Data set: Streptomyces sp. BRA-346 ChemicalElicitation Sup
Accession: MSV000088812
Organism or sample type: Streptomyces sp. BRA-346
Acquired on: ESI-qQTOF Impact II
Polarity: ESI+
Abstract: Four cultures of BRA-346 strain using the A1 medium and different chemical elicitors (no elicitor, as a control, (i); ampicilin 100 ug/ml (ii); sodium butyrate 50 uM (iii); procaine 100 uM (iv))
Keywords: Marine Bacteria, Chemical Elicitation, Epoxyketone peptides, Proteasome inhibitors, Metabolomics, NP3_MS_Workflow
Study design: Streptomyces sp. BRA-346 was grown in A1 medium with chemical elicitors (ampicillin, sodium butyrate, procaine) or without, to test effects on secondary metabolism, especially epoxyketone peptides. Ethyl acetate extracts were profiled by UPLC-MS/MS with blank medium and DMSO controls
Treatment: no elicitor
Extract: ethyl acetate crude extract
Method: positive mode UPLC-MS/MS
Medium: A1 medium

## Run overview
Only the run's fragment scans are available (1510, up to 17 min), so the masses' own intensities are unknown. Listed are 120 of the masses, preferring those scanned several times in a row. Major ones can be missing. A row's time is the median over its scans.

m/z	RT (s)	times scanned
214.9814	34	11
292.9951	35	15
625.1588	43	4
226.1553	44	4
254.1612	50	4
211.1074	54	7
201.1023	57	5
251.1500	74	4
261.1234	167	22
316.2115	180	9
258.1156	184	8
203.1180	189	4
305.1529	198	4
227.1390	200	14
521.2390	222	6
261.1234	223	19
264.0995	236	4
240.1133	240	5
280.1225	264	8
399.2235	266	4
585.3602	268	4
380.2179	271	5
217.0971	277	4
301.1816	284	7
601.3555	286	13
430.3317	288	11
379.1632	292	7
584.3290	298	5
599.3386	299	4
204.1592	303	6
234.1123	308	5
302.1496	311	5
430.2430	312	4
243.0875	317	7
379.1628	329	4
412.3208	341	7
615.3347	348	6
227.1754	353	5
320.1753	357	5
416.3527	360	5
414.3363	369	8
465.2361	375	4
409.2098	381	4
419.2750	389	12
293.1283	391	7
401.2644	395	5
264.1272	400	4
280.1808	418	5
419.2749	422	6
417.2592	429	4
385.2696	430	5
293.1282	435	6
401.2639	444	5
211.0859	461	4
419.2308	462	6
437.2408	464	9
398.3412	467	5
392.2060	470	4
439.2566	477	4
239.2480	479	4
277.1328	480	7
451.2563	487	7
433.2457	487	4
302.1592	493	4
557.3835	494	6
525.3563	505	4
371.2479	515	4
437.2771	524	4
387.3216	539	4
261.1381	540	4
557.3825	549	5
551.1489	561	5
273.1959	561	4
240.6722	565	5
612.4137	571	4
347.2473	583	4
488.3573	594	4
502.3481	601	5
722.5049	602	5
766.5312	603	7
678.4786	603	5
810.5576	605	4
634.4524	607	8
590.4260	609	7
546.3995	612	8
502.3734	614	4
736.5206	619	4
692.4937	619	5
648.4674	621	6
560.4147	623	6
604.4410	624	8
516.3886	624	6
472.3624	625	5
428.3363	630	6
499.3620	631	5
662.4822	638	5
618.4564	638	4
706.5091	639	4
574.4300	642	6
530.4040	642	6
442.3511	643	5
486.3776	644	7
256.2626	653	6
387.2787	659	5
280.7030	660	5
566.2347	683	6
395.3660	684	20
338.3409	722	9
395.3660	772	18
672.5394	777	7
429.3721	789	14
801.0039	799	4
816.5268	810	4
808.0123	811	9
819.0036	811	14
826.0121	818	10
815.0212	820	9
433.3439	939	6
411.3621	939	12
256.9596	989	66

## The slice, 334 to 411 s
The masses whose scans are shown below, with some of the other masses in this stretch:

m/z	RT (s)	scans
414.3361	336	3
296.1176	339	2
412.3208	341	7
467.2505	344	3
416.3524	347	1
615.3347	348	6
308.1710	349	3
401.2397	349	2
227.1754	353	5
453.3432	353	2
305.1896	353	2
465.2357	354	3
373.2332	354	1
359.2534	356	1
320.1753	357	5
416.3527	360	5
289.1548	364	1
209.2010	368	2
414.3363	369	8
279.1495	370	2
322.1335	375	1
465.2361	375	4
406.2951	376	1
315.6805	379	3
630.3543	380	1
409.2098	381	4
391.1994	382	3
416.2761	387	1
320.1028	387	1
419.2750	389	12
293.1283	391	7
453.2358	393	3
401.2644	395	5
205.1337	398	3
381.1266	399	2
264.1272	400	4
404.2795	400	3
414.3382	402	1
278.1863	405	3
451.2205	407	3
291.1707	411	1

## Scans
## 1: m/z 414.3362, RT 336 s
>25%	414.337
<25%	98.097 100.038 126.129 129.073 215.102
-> C27H44NO2+; most likely C27H43NO2 as [M+H]+. No structure assigned. (p = 0.72). Likely class: Steroids and steroid derivatives.
Structure candidates for C27H43NO2 [M+H]+, most likely first: 0.41 Veralkamine, CC1CCC(C(C)C2(C)C3=CCC4C(CC=C5CC(O)CCC54C)C3CC2O)NC1 | 0.13 Ziebeimine, CC1CCC2C(C)C3=C(CN2C1)C1CC2C(CC(O)C4CC(O)CCC42C)C1CC3 | 0.12 Petiline, CC1CCC(C(C)C2CCC3C4CC(=O)C5CC(O)CCC5(C)C4CCC23C)=NC1 | 0.34 something else
Annotated peaks: 414.337 precursor | 98.097 C6H12N+

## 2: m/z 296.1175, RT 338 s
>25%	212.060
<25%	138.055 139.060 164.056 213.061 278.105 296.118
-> Ion formula probably C12H18N5O2S+. (p = 0.57).
Annotated peaks: 296.118 precursor | 212.060 C7H10N5OS+ (C5H8O lost) | 164.056 C6H6N5O+

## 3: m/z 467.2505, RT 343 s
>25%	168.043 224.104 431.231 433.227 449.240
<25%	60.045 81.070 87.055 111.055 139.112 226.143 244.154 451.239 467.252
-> Precursor loses H2O to 449.240. Small ions: 139.112 C9H15O+, 111.055 C5H7N2O+, 87.055 C3H7N2O+, 81.070 C6H9+, 60.045 C2H6NO+. No formula scored well. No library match.

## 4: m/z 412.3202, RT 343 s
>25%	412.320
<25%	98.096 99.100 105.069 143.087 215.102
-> The ion is C27H42NO2+. This scan alone may not settle the call. (p = 0.92).
Annotated peaks: 412.320 precursor | 105.069 C8H9+ | 98.096 C6H12N+

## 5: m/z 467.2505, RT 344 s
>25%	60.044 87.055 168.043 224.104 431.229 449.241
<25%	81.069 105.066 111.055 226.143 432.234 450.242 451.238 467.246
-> Precursor loses H2O to 449.241, 2 H2O to 431.229. Small ions: 111.055 C5H7N2O+, 105.066 C3H9N2O2+, 87.055 C3H7N2O+, 81.069 C6H9+, 60.044 C2H6NO+. No formula scored well. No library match.

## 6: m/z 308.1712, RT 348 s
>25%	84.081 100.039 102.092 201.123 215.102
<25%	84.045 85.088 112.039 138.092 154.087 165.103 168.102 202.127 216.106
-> Small ions: 165.103 C9H13N2O+, 102.092 C5H12NO+, 100.039 C4H6NO2+, 84.081 C5H10N+, 84.045 C4H6NO+. Often a marker: 84.081 (lysine or pipecolate immonium), 84.045 (glutamate or glutamine fragment); isomers are possible. No formula scored well. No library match.

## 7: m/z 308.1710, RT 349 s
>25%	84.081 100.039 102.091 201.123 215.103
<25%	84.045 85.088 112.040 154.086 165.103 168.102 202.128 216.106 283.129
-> Small ions: 165.103 C9H13N2O+, 102.091 C5H12NO+, 100.039 C4H6NO2+, 84.081 C5H10N+, 84.045 C4H6NO+. Often a marker: 84.081 (lysine or pipecolate immonium), 84.045 (glutamate or glutamine fragment); isomers are possible. No formula scored well. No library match.

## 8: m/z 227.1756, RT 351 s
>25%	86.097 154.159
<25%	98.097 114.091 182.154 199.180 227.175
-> Tentatively Cyclo(L-leucyl-leucyl), CC(C)CC1NC(=O)C(CC(C)C)NC1=O or a related isomer (C12H22N2O2, [M+H]+). (p = 0.51). Likely class: Carboxylic acids and derivatives.
Annotated peaks: 227.175 precursor | 199.180 C11H23N2O+ (CO lost) | 182.154 C11H20NO+ (CH3NO lost) | 154.159 C10H20N+ (C2H3NO2 lost) | 114.091 C6H12NO+ | 86.097 C5H12N+

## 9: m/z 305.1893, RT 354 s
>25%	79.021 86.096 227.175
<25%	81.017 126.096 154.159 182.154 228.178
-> Ranked ion formulas (unconfirmed): C14H29N2O3S+, score 0.51. Top candidate: [M+H]+ of C14H28N2O3S. Assuming C14H29N2O3S+: peaks explained: 227.175 C12H23N2O2+, 86.096 C5H12N+, 79.021 C2H7OS+. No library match.

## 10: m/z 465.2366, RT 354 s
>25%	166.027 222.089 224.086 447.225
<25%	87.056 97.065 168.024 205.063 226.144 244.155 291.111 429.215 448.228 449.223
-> Precursor loses H2O to 447.225, 2 H2O to 429.215. Small ions: 97.065 C6H9O+, 87.056 C3H7N2O+. No formula scored well. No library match.

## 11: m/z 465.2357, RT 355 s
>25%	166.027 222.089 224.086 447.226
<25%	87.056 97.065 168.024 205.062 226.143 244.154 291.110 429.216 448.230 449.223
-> Precursor loses H2O to 447.226, 2 H2O to 429.216. Small ions: 97.065 C6H9O+, 87.056 C3H7N2O+. No formula scored well. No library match.

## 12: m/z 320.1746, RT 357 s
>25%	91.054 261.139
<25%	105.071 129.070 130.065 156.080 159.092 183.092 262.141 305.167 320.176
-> C20H22N3O+; most likely C20H21N3O as [M+H]+. No structure assigned. (p = 0.98).
Structure candidates for C20H21N3O [M+H]+, most likely first: 0.17 CC(=O)NC(Cc1ccccc1)c1ncc(Cc2ccccc2)[nH]1 (in silico) | 0.83 something else
Annotated peaks: 320.176 precursor | 261.139 C18H17N2+ (C2H5NO lost) | 183.092 C12H11N2+ | 156.080 C11H10N+ | 129.070 C10H9+ | 91.054 C7H7+

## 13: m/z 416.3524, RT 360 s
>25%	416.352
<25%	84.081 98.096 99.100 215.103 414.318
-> The ion is C27H46NO2+. (p = 0.97). Likely class: Steroids and steroid derivatives.
Structure candidates for C27H45NO2 [M+H]+, most likely first: 0.37 Teinemine, CC1CCC(C(C)C2C(O)CC3C4CC=C5CC(O)CCC5(C)C4CCC32C)NC1 | 0.06 CN(C)CC1CCC2C(CC3C4CCC5C(C)(C)C(O)CCC56CC46CCC23C)O1 | 0.05 CC1CCC(C(C)C2C(O)CC3C4CCC5=CC(O)CCC5(C)C4CCC32C)NC1 | 0.52 something else
Annotated peaks: 416.352 precursor | 98.096 C6H12N+ | 84.081 C5H10N+

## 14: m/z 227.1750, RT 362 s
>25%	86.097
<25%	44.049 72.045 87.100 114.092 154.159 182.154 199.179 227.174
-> Tentatively Cyclo(L-leucyl-leucyl), CC(C)CC1NC(=O)C(CC(C)C)NC1=O or a related isomer (C12H22N2O2, [M+H]+). (p = 0.51). Likely class: Carboxylic acids and derivatives.
Annotated peaks: 227.174 precursor | 182.154 C11H20NO+ (CH3NO lost) | 154.159 C10H20N+ (C2H3NO2 lost) | 86.097 C5H12N+ | 72.045 C3H6NO+

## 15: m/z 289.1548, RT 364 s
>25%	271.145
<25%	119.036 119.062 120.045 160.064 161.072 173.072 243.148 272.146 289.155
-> C16H21N2O3+; most likely C16H20N2O3 as [M+H]+. No structure assigned. (p = 0.99). Likely class: Diazanaphthalenes.
Structure candidates for C16H20N2O3 [M+H]+, most likely first: 0.14 O=C(O)CCCCCCCc1nc(=O)c2ccccc2[nH]1 (in silico) | 0.86 something else
Annotated peaks: 289.155 precursor | 271.145 C16H19N2O2+ (H2O lost) | 173.072 C10H9N2O+ | 160.064 C9H8N2O+• | 120.045 C7H6NO+

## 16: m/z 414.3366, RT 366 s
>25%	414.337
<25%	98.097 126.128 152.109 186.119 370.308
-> C27H44NO2+; most likely C27H43NO2 as [M+H]+. No structure assigned. (p = 0.73).
Structure candidates for C27H43NO2 [M+H]+, most likely first: 0.40 Veralkamine, CC1CCC(C(C)C2(C)C3=CCC4C(CC=C5CC(O)CCC54C)C3CC2O)NC1 | 0.12 Petiline, CC1CCC(C(C)C2CCC3C4CC(=O)C5CC(O)CCC5(C)C4CCC23C)=NC1 | 0.04 CC1CCC2C(C)C3C(CC4C5CC=C6CC(O)CCC6(C)C5CCC43C)ON2C1 | 0.44 something else
Annotated peaks: 414.337 precursor | 126.128 C8H16N+ | 98.097 C6H12N+

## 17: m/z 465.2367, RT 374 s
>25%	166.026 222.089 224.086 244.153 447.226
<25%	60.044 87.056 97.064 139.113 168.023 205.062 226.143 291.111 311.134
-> Precursor loses H2O to 447.226. Small ions: 97.064 C6H9O+, 60.044 C2H6NO+. No formula scored well. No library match.

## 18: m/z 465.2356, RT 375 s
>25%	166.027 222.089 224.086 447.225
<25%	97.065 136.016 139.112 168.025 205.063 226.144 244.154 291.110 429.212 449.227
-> Precursor loses H2O to 447.225. Small ions: 139.112 C9H15O+. No formula scored well. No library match.

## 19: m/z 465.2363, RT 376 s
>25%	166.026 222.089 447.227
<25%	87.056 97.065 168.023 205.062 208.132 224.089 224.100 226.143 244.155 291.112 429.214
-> Precursor loses H2O to 447.227. Small ions: 97.065 C6H9O+, 87.056 C3H7N2O+. No formula scored well. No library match.

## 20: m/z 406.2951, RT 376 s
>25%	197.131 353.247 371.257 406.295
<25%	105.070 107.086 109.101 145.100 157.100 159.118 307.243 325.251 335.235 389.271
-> The ion is C24H40NO4+. (p = 0.99). Likely class: Steroids and steroid derivatives.
Annotated peaks: 406.295 precursor | 371.257 C24H35O3+ (H2O + NH3 lost) | 353.247 C24H33O2+ (2 H2O + NH3 lost) | 307.243 C23H31+ | 159.118 C12H15+ | 145.100 C11H13+ | 109.101 C8H13+ | 107.086 C8H11+ | 105.070 C8H9+

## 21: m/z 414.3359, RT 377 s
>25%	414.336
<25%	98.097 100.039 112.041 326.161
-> Ion formula probably C27H44NO2+. (p = 0.89).
Structure candidates for C27H43NO2 [M+H]+, most likely first: 0.28 Ziebeimine, CC1CCC2C(C)C3=C(CN2C1)C1CC2C(CC(O)C4CC(O)CCC42C)C1CC3 | 0.10 Veralkamine, CC1CCC(C(C)C2(C)C3=CCC4C(CC=C5CC(O)CCC54C)C3CC2O)NC1 | 0.62 something else
Annotated peaks: 414.336 precursor | 100.039 C4H6NO2+ | 98.097 C6H12N+

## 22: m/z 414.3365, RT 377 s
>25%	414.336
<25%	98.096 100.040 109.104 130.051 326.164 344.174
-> Ion formula probably C27H44NO2+. This scan alone may not settle the call.

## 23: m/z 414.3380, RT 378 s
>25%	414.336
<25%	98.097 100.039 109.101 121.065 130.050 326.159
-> Ion formula probably C27H44NO2+. This scan alone may not settle the call. (p = 0.86).
Structure candidates for C27H43NO2 [M+H]+, most likely first: 0.23 Ziebeimine, CC1CCC2C(C)C3=C(CN2C1)C1CC2C(CC(O)C4CC(O)CCC42C)C1CC3 | 0.08 Veralkamine, CC1CCC(C(C)C2(C)C3=CCC4C(CC=C5CC(O)CCC54C)C3CC2O)NC1 | 0.69 something else
Annotated peaks: 414.336 precursor | 121.065 C8H9O+ | 109.101 C8H13+ | 100.039 C4H6NO2+ | 98.097 C6H12N+

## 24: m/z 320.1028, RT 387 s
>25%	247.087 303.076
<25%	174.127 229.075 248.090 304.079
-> C18H14N3O3+; most likely C18H13N3O3 as [M+H]+. No structure assigned. (p = 0.71).
Annotated peaks: 303.076 C18H11N2O3+ (NH3 lost) | 247.087 C16H11N2O+ (C2H3NO2 lost) | 229.075 C16H9N2+ (C2H5NO3 lost)

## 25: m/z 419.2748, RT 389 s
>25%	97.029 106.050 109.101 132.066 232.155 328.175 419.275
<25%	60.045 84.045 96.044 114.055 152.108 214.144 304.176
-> C20H39N2O7+; most likely C20H38N2O7 as [M+H]+. No structure assigned. (p = 0.86).
Annotated peaks: 419.275 precursor | 304.176 C14H26NO6+ | 232.155 C11H22NO4+ | 214.144 C11H20NO3+ | 152.108 C9H14NO+ | 132.066 C5H10NO3+ | 114.055 C5H8NO2+ | 109.101 C8H13+ | 106.050 C3H8NO3+ | 97.029 C5H5O2+ | 96.044 C5H6NO+ | 84.045 C4H6NO+ | 60.045 C2H6NO+

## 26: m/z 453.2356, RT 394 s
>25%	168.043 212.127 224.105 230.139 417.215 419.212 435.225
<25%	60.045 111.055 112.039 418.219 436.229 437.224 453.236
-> Precursor loses H2O to 435.225, 2 H2O to 417.215. Small ions: 112.039 C5H6NO2+, 111.055 C5H7N2O+, 60.045 C2H6NO+. No formula scored well. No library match.

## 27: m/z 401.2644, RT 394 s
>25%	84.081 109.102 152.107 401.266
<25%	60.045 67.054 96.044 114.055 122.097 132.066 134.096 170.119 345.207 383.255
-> C20H37N2O6+; most likely C20H36N2O6 as [M+H]+. No structure assigned. (p = 0.93). Likely class: Carboxylic acids and derivatives.
Structure candidates for C20H36N2O6 [M+H]+, most likely first: 0.19 C=C(C)CC(NC(=O)C(CO)NC(=O)CCCCC(C)C)C(O)C1(CO)CO1 (in silico) | 0.81 something else
Annotated peaks: 401.266 precursor | 383.255 C20H35N2O5+ (H2O lost) | 152.107 C9H14NO+ | 134.096 C9H12N+ | 132.066 C5H10NO3+ | 122.097 C8H12N+ | 114.055 C5H8NO2+ | 109.102 C8H13+ | 96.044 C5H6NO+ | 84.081 C5H10N+ | 67.054 C5H7+ | 60.045 C2H6NO+

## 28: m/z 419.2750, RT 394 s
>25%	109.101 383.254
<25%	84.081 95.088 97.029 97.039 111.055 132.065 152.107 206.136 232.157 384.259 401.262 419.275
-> C20H39N2O7+; most likely C20H38N2O7 as [M+H]+. No structure assigned. (p = 0.83).
Annotated peaks: 419.275 precursor | 383.254 C20H35N2O5+ (2 H2O lost) | 152.107 C9H14NO+ | 132.065 C5H10NO3+ | 111.055 C5H7N2O+ | 109.101 C8H13+ | 97.039 C4H5N2O+ | 97.029 C5H5O2+ | 84.081 C5H10N+

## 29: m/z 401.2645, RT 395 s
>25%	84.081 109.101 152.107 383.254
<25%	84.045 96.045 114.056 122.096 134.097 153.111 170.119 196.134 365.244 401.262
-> C20H37N2O6+; most likely C20H36N2O6 as [M+H]+. No structure assigned. (p = 0.96). Likely class: Carboxylic acids and derivatives.
Structure candidates for C20H36N2O6 [M+H]+, most likely first: 0.19 C=C(C)CC(NC(=O)C(CO)NC(=O)CCCCC(C)C)C(O)C1(CO)CO1 (in silico) | 0.81 something else
Annotated peaks: 401.262 precursor | 383.254 C20H35N2O5+ (H2O lost) | 365.244 C20H33N2O4+ (2 H2O lost) | 196.134 C11H18NO2+ | 170.119 C9H16NO2+ | 152.107 C9H14NO+ | 134.097 C9H12N+ | 122.096 C8H12N+ | 114.056 C5H8NO2+ | 109.101 C8H13+ | 96.045 C5H6NO+ | 84.081 C5H10N+ | 84.045 C4H6NO+

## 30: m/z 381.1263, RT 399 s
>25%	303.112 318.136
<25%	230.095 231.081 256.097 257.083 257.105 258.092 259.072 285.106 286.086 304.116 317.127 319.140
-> Ranked ion formulas (unconfirmed): C21H21N2O3S+, score 0.53. Top candidate: [M+H]+ of C21H20N2O3S. Assuming C21H21N2O3S+: peaks explained: 303.112 C19H15N2O2+, 286.086 C19H12NO2+, 258.092 C18H12NO+. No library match.

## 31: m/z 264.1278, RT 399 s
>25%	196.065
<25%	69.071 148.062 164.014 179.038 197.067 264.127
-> C12H18N5S+; most likely C12H17N5S as [M+H]+. No structure assigned. (p = 0.99).
Structure candidates for C12H17N5S [M+H]+, most likely first: 0.48 CSc1nc(NCC=C(C)C)c2ncn(C)c2n1 | 0.05 CSc1nc(NCC=C(C)C)c2c(ncn2C)n1 | 0.03 CSc1nc(NCC=C(C)C)c2n[nH]c(C)c2n1 | 0.03 CSc1nc(NCC=C(C)C)c2[nH]c(C)nc2n1 (in silico) | 0.41 something else
Annotated peaks: 264.127 precursor | 196.065 C7H10N5S+ (C5H8 lost) | 148.062 C6H6N5+

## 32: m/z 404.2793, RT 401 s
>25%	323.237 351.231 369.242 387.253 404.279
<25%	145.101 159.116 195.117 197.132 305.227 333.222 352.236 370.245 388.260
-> The ion is C24H38NO4+. (p = 1.00). Likely class: Steroids and steroid derivatives.
Annotated peaks: 404.279 precursor | 387.253 C24H35O4+ (NH3 lost) | 369.242 C24H33O3+ (H2O + NH3 lost) | 351.231 C24H31O2+ (2 H2O + NH3 lost) | 333.222 C24H29O+ | 323.237 C23H31O+ | 305.227 C23H29+ | 197.132 C15H17+ | 195.117 C15H15+ | 159.116 C12H15+ | 145.101 C11H13+

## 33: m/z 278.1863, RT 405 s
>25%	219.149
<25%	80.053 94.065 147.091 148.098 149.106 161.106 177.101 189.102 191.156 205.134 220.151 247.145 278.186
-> Ion formula probably C15H24N3O2+. (p = 0.58).
Annotated peaks: 278.186 precursor | 247.145 C14H19N2O2+ (CH5N lost) | 219.149 C13H19N2O+ (C2H5NO lost) | 189.102 C11H13N2O+ (C4H11NO lost) | 149.106 C9H13N2+

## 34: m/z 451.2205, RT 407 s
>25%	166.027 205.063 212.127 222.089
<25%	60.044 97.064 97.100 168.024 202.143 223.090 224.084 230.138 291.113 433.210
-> Precursor loses H2O to 433.210. Small ions: 60.044 C2H6NO+. No formula scored well. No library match.

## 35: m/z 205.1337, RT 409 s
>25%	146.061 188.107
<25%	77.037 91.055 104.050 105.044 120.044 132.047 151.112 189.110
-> Precursor loses NH3 to 188.107, C3H9N to 146.061. Small ions: 91.055 C7H7+. No formula scored well. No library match.

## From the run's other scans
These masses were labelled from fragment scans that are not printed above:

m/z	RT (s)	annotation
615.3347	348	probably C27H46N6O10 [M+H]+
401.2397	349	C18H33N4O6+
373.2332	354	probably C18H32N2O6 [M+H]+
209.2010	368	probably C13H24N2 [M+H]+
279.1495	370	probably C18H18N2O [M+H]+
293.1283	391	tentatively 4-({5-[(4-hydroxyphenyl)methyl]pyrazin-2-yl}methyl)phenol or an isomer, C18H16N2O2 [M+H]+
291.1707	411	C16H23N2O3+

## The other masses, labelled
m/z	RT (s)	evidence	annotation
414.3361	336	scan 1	probably C27H43NO2 [M+H]+
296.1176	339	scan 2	tentatively C12H18N5O2S+
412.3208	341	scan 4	probably C27H42NO2+
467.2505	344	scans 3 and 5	unknown
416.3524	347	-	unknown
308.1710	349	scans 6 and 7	unknown
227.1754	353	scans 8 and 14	tentatively Cyclo(L-leucyl-leucyl) or an isomer, C12H22N2O2 [M+H]+
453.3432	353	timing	probably [2M+H]+ of the molecule that gives 227.1754 (tentatively Cyclo(L-leucyl-leucyl) or an isomer)
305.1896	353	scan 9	unknown
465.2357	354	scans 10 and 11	unknown
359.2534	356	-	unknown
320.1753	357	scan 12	probably C20H21N3O [M+H]+
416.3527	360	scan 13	C27H46NO2+
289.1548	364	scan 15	probably C16H20N2O3 [M+H]+
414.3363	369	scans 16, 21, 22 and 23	probably C27H43NO2 [M+H]+
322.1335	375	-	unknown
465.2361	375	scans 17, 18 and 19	unknown
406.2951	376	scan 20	C24H40NO4+
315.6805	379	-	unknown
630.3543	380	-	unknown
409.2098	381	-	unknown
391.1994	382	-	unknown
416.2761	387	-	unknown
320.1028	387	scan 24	probably C18H13N3O3 [M+H]+
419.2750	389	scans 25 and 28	probably C20H38N2O7 [M+H]+
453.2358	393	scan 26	unknown
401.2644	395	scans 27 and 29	probably C20H36N2O6 [M+H]+
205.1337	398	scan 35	unknown
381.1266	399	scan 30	unknown
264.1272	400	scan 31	probably C12H17N5S [M+H]+
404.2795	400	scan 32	C24H38NO4+
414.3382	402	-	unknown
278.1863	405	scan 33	tentatively C15H24N3O2+
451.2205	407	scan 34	unknown

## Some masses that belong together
- At 353 s, 2 masses probably come from one molecule, tentatively Cyclo(L-leucyl-leucyl) or an isomer (C12H22N2O2): 227.1754 [M+H]+ and 453.3432 [2M+H]+.